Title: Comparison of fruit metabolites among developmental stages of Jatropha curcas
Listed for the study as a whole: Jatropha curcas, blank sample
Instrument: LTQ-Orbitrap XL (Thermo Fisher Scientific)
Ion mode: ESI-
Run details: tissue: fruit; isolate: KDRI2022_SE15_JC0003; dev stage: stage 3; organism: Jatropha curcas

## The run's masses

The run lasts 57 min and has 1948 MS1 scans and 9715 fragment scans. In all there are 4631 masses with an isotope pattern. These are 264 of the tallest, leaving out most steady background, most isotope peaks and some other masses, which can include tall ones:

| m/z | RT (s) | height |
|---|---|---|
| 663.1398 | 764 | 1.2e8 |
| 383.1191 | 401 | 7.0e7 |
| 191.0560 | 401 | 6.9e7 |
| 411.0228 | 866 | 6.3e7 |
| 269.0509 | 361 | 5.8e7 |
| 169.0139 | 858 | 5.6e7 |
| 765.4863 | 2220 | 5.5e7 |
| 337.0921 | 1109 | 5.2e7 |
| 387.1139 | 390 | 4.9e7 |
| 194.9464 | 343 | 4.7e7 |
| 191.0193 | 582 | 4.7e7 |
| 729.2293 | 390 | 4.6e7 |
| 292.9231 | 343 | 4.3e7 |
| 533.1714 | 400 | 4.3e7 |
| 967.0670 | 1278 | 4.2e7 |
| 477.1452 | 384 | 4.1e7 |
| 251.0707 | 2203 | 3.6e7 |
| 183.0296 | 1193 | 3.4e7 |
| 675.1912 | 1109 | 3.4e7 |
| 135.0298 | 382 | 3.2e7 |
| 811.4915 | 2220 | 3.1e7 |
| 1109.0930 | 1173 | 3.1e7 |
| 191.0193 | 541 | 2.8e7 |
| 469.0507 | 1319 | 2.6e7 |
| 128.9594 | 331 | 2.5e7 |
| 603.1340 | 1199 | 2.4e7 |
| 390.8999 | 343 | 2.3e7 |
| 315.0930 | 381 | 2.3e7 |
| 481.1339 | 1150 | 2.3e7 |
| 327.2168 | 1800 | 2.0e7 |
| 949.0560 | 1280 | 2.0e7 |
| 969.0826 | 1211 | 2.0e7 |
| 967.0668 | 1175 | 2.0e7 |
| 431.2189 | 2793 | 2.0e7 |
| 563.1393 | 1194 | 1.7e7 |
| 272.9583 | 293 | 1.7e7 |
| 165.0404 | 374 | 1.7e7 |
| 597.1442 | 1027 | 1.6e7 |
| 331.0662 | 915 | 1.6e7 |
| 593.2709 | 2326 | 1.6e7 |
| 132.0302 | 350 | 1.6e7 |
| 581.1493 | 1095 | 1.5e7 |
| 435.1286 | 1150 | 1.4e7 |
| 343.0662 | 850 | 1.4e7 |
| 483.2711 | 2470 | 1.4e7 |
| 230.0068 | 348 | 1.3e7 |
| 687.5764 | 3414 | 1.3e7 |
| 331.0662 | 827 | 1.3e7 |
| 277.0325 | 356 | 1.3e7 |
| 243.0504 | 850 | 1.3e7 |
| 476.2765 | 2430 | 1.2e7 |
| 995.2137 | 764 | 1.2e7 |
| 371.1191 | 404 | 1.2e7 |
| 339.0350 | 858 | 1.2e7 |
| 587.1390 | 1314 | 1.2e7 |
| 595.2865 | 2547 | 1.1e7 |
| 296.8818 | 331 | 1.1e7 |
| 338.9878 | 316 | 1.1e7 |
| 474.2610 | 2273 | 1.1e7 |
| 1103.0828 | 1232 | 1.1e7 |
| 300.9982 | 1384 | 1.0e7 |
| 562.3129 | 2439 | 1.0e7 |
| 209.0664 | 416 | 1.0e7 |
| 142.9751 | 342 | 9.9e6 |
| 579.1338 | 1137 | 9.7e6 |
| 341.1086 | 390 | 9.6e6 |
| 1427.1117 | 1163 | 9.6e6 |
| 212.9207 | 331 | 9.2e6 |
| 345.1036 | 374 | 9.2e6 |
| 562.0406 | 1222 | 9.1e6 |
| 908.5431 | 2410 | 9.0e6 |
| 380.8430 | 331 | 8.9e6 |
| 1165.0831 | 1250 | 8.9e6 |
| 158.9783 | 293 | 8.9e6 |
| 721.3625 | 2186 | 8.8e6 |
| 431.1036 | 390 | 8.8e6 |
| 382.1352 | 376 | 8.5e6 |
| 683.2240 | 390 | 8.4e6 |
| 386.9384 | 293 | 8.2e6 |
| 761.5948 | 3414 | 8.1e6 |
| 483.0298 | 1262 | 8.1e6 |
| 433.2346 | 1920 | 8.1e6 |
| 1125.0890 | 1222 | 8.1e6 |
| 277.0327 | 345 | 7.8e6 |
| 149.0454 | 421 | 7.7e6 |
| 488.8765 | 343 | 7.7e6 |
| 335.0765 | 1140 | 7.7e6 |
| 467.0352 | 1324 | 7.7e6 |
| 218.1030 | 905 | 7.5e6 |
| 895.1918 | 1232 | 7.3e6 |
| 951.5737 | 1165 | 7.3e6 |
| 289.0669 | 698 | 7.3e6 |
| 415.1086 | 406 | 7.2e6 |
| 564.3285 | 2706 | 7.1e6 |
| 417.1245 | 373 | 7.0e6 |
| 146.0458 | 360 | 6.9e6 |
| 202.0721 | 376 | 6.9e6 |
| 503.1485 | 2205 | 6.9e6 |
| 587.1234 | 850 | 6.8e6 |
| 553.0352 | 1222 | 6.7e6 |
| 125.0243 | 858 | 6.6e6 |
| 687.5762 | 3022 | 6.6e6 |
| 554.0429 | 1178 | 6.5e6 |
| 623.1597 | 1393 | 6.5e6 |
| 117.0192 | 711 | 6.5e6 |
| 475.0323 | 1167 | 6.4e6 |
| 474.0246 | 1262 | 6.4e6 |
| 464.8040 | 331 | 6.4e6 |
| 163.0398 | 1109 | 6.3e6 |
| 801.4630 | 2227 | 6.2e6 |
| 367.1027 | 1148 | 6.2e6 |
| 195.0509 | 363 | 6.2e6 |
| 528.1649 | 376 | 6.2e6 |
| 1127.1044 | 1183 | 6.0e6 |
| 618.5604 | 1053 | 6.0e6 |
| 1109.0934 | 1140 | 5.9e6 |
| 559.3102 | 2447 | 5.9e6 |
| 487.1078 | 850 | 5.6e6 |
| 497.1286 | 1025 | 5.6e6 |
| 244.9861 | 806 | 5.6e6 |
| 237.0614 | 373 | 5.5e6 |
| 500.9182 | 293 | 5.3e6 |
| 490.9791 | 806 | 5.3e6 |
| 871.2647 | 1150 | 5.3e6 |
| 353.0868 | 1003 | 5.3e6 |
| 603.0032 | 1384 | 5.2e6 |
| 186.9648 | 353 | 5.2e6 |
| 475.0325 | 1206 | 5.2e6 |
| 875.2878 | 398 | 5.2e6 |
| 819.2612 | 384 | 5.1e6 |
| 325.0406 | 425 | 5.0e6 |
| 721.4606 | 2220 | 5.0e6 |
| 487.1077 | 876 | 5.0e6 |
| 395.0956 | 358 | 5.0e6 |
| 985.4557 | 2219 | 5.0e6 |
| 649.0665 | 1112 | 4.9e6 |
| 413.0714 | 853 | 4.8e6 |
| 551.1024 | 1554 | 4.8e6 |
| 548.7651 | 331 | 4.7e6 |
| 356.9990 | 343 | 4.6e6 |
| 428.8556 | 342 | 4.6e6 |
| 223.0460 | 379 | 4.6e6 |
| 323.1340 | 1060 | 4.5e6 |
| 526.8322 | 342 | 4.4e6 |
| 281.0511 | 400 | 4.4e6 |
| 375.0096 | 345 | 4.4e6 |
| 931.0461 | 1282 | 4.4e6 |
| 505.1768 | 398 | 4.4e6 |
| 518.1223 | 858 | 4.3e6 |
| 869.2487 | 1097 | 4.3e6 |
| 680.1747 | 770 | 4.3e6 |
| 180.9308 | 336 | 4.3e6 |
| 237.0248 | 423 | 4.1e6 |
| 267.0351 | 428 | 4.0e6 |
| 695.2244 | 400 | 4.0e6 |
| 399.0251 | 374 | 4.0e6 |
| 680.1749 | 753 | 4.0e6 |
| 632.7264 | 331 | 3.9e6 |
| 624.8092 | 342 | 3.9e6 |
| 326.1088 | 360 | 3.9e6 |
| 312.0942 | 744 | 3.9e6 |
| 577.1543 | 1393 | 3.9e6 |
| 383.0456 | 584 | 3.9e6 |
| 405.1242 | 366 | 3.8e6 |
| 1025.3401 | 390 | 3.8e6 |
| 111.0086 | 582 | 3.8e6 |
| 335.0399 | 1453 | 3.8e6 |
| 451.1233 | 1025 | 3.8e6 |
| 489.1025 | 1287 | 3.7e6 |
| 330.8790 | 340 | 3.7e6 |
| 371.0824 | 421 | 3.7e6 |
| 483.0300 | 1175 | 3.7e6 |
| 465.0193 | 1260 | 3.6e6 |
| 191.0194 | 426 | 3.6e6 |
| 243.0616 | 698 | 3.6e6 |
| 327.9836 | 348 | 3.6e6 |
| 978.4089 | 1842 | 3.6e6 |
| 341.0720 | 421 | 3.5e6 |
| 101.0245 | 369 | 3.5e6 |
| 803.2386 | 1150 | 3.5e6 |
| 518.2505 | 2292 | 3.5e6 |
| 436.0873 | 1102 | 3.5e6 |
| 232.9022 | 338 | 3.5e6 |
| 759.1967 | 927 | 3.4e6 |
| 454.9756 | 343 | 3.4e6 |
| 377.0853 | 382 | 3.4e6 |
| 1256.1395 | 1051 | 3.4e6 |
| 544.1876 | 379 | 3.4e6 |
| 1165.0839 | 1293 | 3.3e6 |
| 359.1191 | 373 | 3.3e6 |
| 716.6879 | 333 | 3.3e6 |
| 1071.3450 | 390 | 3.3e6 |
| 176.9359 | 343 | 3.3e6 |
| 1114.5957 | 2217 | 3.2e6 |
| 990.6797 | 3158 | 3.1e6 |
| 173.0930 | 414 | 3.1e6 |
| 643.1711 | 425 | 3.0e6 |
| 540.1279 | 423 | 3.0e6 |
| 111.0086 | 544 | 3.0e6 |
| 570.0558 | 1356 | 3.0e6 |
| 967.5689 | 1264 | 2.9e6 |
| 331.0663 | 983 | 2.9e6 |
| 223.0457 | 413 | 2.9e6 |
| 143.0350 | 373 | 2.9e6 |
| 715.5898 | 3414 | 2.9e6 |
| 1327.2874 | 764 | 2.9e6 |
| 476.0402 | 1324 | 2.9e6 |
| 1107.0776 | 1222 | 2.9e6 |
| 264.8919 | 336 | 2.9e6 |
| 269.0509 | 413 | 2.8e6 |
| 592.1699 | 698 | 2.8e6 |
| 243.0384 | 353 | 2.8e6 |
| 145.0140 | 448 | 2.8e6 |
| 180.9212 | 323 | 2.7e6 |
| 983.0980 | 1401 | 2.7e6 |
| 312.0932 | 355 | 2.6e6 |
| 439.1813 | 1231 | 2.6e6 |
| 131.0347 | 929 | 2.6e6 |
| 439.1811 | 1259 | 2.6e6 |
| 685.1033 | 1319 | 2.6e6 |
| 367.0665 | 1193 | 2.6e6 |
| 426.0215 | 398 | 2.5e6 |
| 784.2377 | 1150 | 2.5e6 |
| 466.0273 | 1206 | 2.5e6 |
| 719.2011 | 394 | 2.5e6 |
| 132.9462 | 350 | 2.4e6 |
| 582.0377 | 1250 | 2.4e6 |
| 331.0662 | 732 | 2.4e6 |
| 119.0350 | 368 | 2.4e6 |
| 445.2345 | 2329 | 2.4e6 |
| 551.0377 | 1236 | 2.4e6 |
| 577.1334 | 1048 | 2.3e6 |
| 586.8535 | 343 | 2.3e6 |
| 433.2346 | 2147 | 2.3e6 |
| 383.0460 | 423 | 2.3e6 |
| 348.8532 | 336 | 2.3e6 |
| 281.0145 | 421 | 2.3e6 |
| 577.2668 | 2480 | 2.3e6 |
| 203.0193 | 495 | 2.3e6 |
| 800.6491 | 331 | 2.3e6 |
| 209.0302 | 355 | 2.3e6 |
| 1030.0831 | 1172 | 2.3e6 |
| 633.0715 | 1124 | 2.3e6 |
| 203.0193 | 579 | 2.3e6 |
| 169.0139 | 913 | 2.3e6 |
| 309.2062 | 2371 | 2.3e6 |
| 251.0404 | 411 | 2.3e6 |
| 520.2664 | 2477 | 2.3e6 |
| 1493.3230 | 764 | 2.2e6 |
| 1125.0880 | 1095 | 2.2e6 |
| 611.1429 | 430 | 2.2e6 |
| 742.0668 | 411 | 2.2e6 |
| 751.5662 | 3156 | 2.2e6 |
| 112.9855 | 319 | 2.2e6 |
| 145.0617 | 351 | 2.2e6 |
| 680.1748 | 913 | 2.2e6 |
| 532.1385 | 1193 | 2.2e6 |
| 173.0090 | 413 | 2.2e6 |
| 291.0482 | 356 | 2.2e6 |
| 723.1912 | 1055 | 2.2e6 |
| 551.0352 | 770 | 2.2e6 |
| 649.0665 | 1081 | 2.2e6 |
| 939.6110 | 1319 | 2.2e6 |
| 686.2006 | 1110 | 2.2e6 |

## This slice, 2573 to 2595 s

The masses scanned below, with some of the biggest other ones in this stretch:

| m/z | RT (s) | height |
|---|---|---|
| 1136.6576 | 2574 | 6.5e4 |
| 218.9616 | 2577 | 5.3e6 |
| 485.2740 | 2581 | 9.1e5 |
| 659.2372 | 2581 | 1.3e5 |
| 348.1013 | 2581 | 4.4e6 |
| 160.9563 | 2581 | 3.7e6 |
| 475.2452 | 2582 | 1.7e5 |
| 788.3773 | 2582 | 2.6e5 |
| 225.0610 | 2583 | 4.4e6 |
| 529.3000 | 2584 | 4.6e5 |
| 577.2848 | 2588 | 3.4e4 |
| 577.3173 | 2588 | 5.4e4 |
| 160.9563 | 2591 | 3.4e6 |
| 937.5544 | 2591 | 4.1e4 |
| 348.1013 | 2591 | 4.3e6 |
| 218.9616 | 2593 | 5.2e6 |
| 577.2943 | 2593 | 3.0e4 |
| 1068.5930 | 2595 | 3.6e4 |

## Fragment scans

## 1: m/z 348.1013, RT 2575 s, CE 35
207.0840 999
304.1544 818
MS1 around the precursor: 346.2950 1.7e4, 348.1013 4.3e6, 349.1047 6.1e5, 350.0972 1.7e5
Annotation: Tentatively Ampicillin, CC1(C)SC2C(NC(=O)C(N)c3ccccc3)C(=O)N2C1C(=O)O or a related isomer (C16H19N3O4S, [M-H]-). This scan alone may not settle the call.
Annotated peaks: m/z 207.0840 C12H15OS- loss of C4H3N3O3

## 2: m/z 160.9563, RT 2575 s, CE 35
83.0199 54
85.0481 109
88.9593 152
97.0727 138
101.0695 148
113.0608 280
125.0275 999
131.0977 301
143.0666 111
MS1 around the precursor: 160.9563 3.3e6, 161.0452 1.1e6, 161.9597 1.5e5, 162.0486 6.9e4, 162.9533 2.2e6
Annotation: Tentative composition C6H3Cl2O-. Possibly formed in the source. Much of the strong signal is not assigned to this ion.

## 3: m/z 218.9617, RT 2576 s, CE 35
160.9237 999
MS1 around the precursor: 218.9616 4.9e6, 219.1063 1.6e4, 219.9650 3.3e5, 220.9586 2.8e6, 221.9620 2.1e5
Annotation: Tentative composition C8H5Cl2O3-. This scan alone may not settle the call. Much of the strong signal is not assigned to this ion.

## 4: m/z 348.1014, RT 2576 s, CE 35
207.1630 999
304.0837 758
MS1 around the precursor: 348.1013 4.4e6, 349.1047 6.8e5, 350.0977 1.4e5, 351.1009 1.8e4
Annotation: Tentative composition C16H18N3O4S-. This scan alone may not settle the call. Much of the strong signal is not assigned to this ion.

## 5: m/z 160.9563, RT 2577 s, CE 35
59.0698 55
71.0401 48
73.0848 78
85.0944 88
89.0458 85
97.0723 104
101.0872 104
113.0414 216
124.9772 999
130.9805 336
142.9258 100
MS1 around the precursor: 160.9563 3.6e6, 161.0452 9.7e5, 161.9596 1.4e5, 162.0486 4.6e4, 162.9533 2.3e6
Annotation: Tentative composition C6H3Cl2O-. Possibly formed in the source. Much of the strong signal is not assigned to this ion.

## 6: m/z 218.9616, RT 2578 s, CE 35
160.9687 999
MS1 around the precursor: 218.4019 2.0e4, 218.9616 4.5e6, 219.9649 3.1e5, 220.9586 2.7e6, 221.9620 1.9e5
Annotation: Composition C8H5Cl2O3-; not identified further. This scan alone may not settle the call. Much of the strong signal is not assigned to this ion.

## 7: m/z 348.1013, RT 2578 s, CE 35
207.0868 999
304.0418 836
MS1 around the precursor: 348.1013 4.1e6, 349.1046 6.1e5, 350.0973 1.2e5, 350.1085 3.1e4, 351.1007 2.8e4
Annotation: Tentatively Ampicillin, CC1(C)SC2C(NC(=O)C(N)c3ccccc3)C(=O)N2C1C(=O)O or a related isomer (C16H19N3O4S, [M-H]-). This scan alone may not settle the call.
Annotated peaks: m/z 207.0868 C12H15OS- loss of C4H3N3O3; m/z 304.0418 C13H10N3O4S- loss of C3H8

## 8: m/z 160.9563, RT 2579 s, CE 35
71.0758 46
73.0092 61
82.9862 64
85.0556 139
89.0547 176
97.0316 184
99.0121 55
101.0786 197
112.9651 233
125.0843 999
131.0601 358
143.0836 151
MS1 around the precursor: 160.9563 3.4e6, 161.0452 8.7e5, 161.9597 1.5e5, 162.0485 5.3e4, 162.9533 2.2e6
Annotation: Tentative composition C6H3Cl2O-. Possibly formed in the source. Much of the strong signal is not assigned to this ion.

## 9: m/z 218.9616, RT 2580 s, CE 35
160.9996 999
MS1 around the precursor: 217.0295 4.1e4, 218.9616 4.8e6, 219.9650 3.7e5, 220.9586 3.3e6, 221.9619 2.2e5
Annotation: Tentative composition C8H5Cl2O3-. This scan alone may not settle the call. Much of the strong signal is not assigned to this ion.

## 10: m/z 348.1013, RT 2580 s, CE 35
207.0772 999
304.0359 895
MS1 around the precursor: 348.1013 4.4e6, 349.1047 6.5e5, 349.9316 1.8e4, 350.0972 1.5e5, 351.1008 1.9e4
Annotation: Tentatively Ampicillin, CC1(C)SC2C(NC(=O)C(N)c3ccccc3)C(=O)N2C1C(=O)O or a related isomer (C16H19N3O4S, [M-H]-). This scan alone may not settle the call.
Annotated peaks: m/z 207.0772 C10H11N2O3- loss of C6H7NOS

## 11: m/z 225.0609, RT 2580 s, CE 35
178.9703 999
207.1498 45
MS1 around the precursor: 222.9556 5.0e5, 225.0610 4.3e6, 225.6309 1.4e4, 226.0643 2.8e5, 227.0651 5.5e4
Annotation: Tentative composition C7H13O8-. Much of the strong signal is not assigned to this ion.

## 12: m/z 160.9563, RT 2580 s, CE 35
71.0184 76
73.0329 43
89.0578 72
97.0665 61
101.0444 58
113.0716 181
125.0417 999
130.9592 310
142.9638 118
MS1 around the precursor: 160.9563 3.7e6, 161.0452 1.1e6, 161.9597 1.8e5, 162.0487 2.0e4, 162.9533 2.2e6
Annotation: Tentative composition C6H3Cl2O-. Possibly formed in the source. Much of the strong signal is not assigned to this ion.

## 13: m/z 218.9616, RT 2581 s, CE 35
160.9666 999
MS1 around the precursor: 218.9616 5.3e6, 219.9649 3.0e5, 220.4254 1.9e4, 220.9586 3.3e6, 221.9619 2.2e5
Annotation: Tentative composition C8H5Cl2O3-. Much of the strong signal is not assigned to this ion.

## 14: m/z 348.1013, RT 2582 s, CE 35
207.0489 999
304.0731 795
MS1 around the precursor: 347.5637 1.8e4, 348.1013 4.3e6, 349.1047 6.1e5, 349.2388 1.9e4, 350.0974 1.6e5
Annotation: Tentatively Ampicillin, CC1(C)SC2C(NC(=O)C(N)c3ccccc3)C(=O)N2C1C(=O)O or a related isomer (C16H19N3O4S, [M-H]-). This scan alone may not settle the call.
Annotated peaks: m/z 207.0489 C11H11O2S- loss of C5H7N3O2; m/z 304.0731 C14H14N3O3S- loss of C2H4O

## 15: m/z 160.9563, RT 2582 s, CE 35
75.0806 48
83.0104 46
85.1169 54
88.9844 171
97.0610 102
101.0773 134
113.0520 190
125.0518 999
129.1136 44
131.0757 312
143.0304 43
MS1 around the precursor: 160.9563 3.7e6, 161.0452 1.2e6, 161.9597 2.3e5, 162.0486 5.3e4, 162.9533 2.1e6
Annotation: Tentative composition C6H3Cl2O-. Possibly formed in the source. Much of the strong signal is not assigned to this ion.

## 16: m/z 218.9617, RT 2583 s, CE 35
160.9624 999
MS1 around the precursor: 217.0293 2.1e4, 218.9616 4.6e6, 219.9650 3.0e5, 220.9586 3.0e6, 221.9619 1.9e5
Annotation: Composition C8H5Cl2O3-; not identified further. This scan alone may not settle the call. Much of the strong signal is not assigned to this ion.

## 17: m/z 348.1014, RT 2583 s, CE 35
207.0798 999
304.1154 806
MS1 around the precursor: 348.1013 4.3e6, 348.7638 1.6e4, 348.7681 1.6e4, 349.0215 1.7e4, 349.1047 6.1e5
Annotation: Tentative composition C16H18N3O4S-. This scan alone may not settle the call.

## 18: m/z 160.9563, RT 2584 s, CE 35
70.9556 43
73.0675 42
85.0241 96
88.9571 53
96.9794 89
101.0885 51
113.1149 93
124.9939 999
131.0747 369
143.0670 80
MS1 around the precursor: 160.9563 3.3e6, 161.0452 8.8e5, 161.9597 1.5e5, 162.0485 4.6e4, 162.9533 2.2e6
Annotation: Composition C6H3Cl2O-; not identified further. Possibly formed in the source. Much of the strong signal is not assigned to this ion.

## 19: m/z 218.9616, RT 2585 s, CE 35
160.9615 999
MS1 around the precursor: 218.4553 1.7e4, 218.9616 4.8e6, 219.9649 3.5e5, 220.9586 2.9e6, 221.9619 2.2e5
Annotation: Composition C8H5Cl2O3-; not identified further. Much of the strong signal is not assigned to this ion.

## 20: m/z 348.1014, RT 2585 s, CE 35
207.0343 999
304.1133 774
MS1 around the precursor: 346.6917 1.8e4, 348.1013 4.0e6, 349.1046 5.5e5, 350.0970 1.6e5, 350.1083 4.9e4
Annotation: Tentatively Ampicillin, CC1(C)SC2C(NC(=O)C(N)c3ccccc3)C(=O)N2C1C(=O)O or a related isomer (C16H19N3O4S, [M-H]-). This scan alone may not settle the call.
Annotated peaks: m/z 304.1133 C15H18N3O2S- loss of CO2

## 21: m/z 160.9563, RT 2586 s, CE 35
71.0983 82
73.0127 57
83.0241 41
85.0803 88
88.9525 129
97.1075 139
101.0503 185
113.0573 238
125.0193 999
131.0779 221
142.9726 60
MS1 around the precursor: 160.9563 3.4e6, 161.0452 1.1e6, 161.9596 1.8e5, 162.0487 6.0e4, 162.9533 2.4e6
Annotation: Composition C6H3Cl2O-; not identified further. Possibly formed in the source. Much of the strong signal is not assigned to this ion.

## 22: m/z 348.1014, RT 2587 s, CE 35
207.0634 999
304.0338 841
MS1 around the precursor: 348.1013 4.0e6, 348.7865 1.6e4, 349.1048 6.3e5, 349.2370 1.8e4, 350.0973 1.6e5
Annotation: Tentatively Ampicillin, CC1(C)SC2C(NC(=O)C(N)c3ccccc3)C(=O)N2C1C(=O)O or a related isomer (C16H19N3O4S, [M-H]-). This scan alone may not settle the call.

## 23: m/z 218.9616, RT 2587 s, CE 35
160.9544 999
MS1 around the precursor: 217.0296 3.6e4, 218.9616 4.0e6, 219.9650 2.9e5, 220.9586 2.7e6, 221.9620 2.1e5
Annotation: Tentatively 2,4-Dichlorophenoxyacetic acid, O=C(O)COc1ccc(Cl)cc1Cl (C8H6Cl2O3, [M-H]-). Much of the strong signal is not assigned to this ion.

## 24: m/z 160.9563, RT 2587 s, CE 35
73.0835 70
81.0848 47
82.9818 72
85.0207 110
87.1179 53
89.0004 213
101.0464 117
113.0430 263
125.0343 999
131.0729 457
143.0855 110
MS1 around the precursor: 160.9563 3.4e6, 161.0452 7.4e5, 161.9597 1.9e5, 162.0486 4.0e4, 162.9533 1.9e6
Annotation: Composition C6H3Cl2O-; not identified further. This scan alone may not settle the call. Much of the strong signal is not assigned to this ion.

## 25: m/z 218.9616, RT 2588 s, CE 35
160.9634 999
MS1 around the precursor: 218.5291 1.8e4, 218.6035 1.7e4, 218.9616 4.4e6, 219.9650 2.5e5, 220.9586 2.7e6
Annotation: Tentatively 2,4-Dichlorophenoxyacetic acid, O=C(O)COc1ccc(Cl)cc1Cl (C8H6Cl2O3, [M-H]-). Much of the strong signal is not assigned to this ion.

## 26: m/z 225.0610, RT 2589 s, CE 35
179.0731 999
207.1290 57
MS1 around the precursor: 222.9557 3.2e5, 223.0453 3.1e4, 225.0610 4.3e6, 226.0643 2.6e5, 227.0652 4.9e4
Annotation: Tentative composition C7H13O8-. Much of the strong signal is not assigned to this ion.

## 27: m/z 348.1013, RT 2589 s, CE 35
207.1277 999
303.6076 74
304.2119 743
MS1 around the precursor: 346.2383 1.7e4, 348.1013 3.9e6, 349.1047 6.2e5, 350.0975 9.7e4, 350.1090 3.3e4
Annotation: Tentative composition C16H18N3O4S-. This scan alone may not settle the call.

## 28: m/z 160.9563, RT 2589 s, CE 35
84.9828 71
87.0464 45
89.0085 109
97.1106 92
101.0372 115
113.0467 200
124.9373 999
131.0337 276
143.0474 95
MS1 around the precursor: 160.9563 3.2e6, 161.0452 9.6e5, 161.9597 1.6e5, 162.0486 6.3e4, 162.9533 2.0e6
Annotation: Composition C6H3Cl2O-; not identified further. This scan alone may not settle the call.

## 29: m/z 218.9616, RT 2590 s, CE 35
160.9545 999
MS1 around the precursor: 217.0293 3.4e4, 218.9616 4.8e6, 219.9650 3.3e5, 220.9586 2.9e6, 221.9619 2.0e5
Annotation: Composition C8H5Cl2O3-; not identified further. Much of the strong signal is not assigned to this ion.

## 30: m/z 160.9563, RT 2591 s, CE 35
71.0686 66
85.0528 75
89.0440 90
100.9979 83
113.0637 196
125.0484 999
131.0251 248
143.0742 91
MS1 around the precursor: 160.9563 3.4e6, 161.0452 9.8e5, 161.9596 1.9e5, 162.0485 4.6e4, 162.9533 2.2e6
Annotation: Composition C6H3Cl2O-; not identified further. This scan alone may not settle the call. Much of the strong signal is not assigned to this ion.

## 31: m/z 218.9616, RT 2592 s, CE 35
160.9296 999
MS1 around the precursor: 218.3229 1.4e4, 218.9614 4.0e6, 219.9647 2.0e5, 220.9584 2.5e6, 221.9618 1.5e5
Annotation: Composition C8H5Cl2O3-; not identified further. This scan alone may not settle the call. Much of the strong signal is not assigned to this ion.

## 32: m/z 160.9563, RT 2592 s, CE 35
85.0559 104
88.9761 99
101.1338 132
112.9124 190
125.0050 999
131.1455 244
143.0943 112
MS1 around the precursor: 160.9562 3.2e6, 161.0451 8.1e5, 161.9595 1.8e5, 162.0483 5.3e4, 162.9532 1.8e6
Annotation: Composition C6H3Cl2O-; not identified further. This scan alone may not settle the call. Much of the strong signal is not assigned to this ion.

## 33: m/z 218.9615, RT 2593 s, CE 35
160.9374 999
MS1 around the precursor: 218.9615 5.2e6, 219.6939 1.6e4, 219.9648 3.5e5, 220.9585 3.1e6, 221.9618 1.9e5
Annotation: Composition C8H5Cl2O3-; not identified further. This scan alone may not settle the call. Much of the strong signal is not assigned to this ion.

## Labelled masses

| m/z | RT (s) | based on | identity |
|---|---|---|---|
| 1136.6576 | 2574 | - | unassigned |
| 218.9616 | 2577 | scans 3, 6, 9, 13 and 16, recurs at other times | tentatively C8H5Cl2O3- (the spectrum may be mixed) (perhaps background, or a peak's tail) |
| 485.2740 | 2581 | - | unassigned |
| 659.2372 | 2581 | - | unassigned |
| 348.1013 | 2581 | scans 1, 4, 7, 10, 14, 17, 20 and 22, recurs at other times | tentatively Ampicillin or an isomer, C16H19N3O4S [M-H]- (perhaps background, or a peak's tail) |
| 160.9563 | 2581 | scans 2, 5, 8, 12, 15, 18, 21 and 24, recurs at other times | tentatively C6H3Cl2O- (the spectrum may be mixed) (perhaps background, or a peak's tail) |
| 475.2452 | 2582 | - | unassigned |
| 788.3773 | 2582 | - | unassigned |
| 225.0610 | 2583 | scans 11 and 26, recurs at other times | tentatively C7H13O8- (the spectrum may be mixed) (perhaps background, or a peak's tail) |
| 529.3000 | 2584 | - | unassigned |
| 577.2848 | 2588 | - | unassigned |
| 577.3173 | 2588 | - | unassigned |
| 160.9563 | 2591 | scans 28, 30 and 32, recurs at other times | probably C6H3Cl2O- (perhaps background, or a peak's tail) |
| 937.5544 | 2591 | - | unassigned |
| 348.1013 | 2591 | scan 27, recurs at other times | tentatively C16H18N3O4S- (perhaps background, or a peak's tail) |
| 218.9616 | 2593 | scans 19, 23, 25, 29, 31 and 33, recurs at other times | tentatively 2,4-Dichlorophenoxyacetic acid, C8H6Cl2O3 [M-H]- (the spectrum may be mixed) (perhaps background, or a peak's tail) |
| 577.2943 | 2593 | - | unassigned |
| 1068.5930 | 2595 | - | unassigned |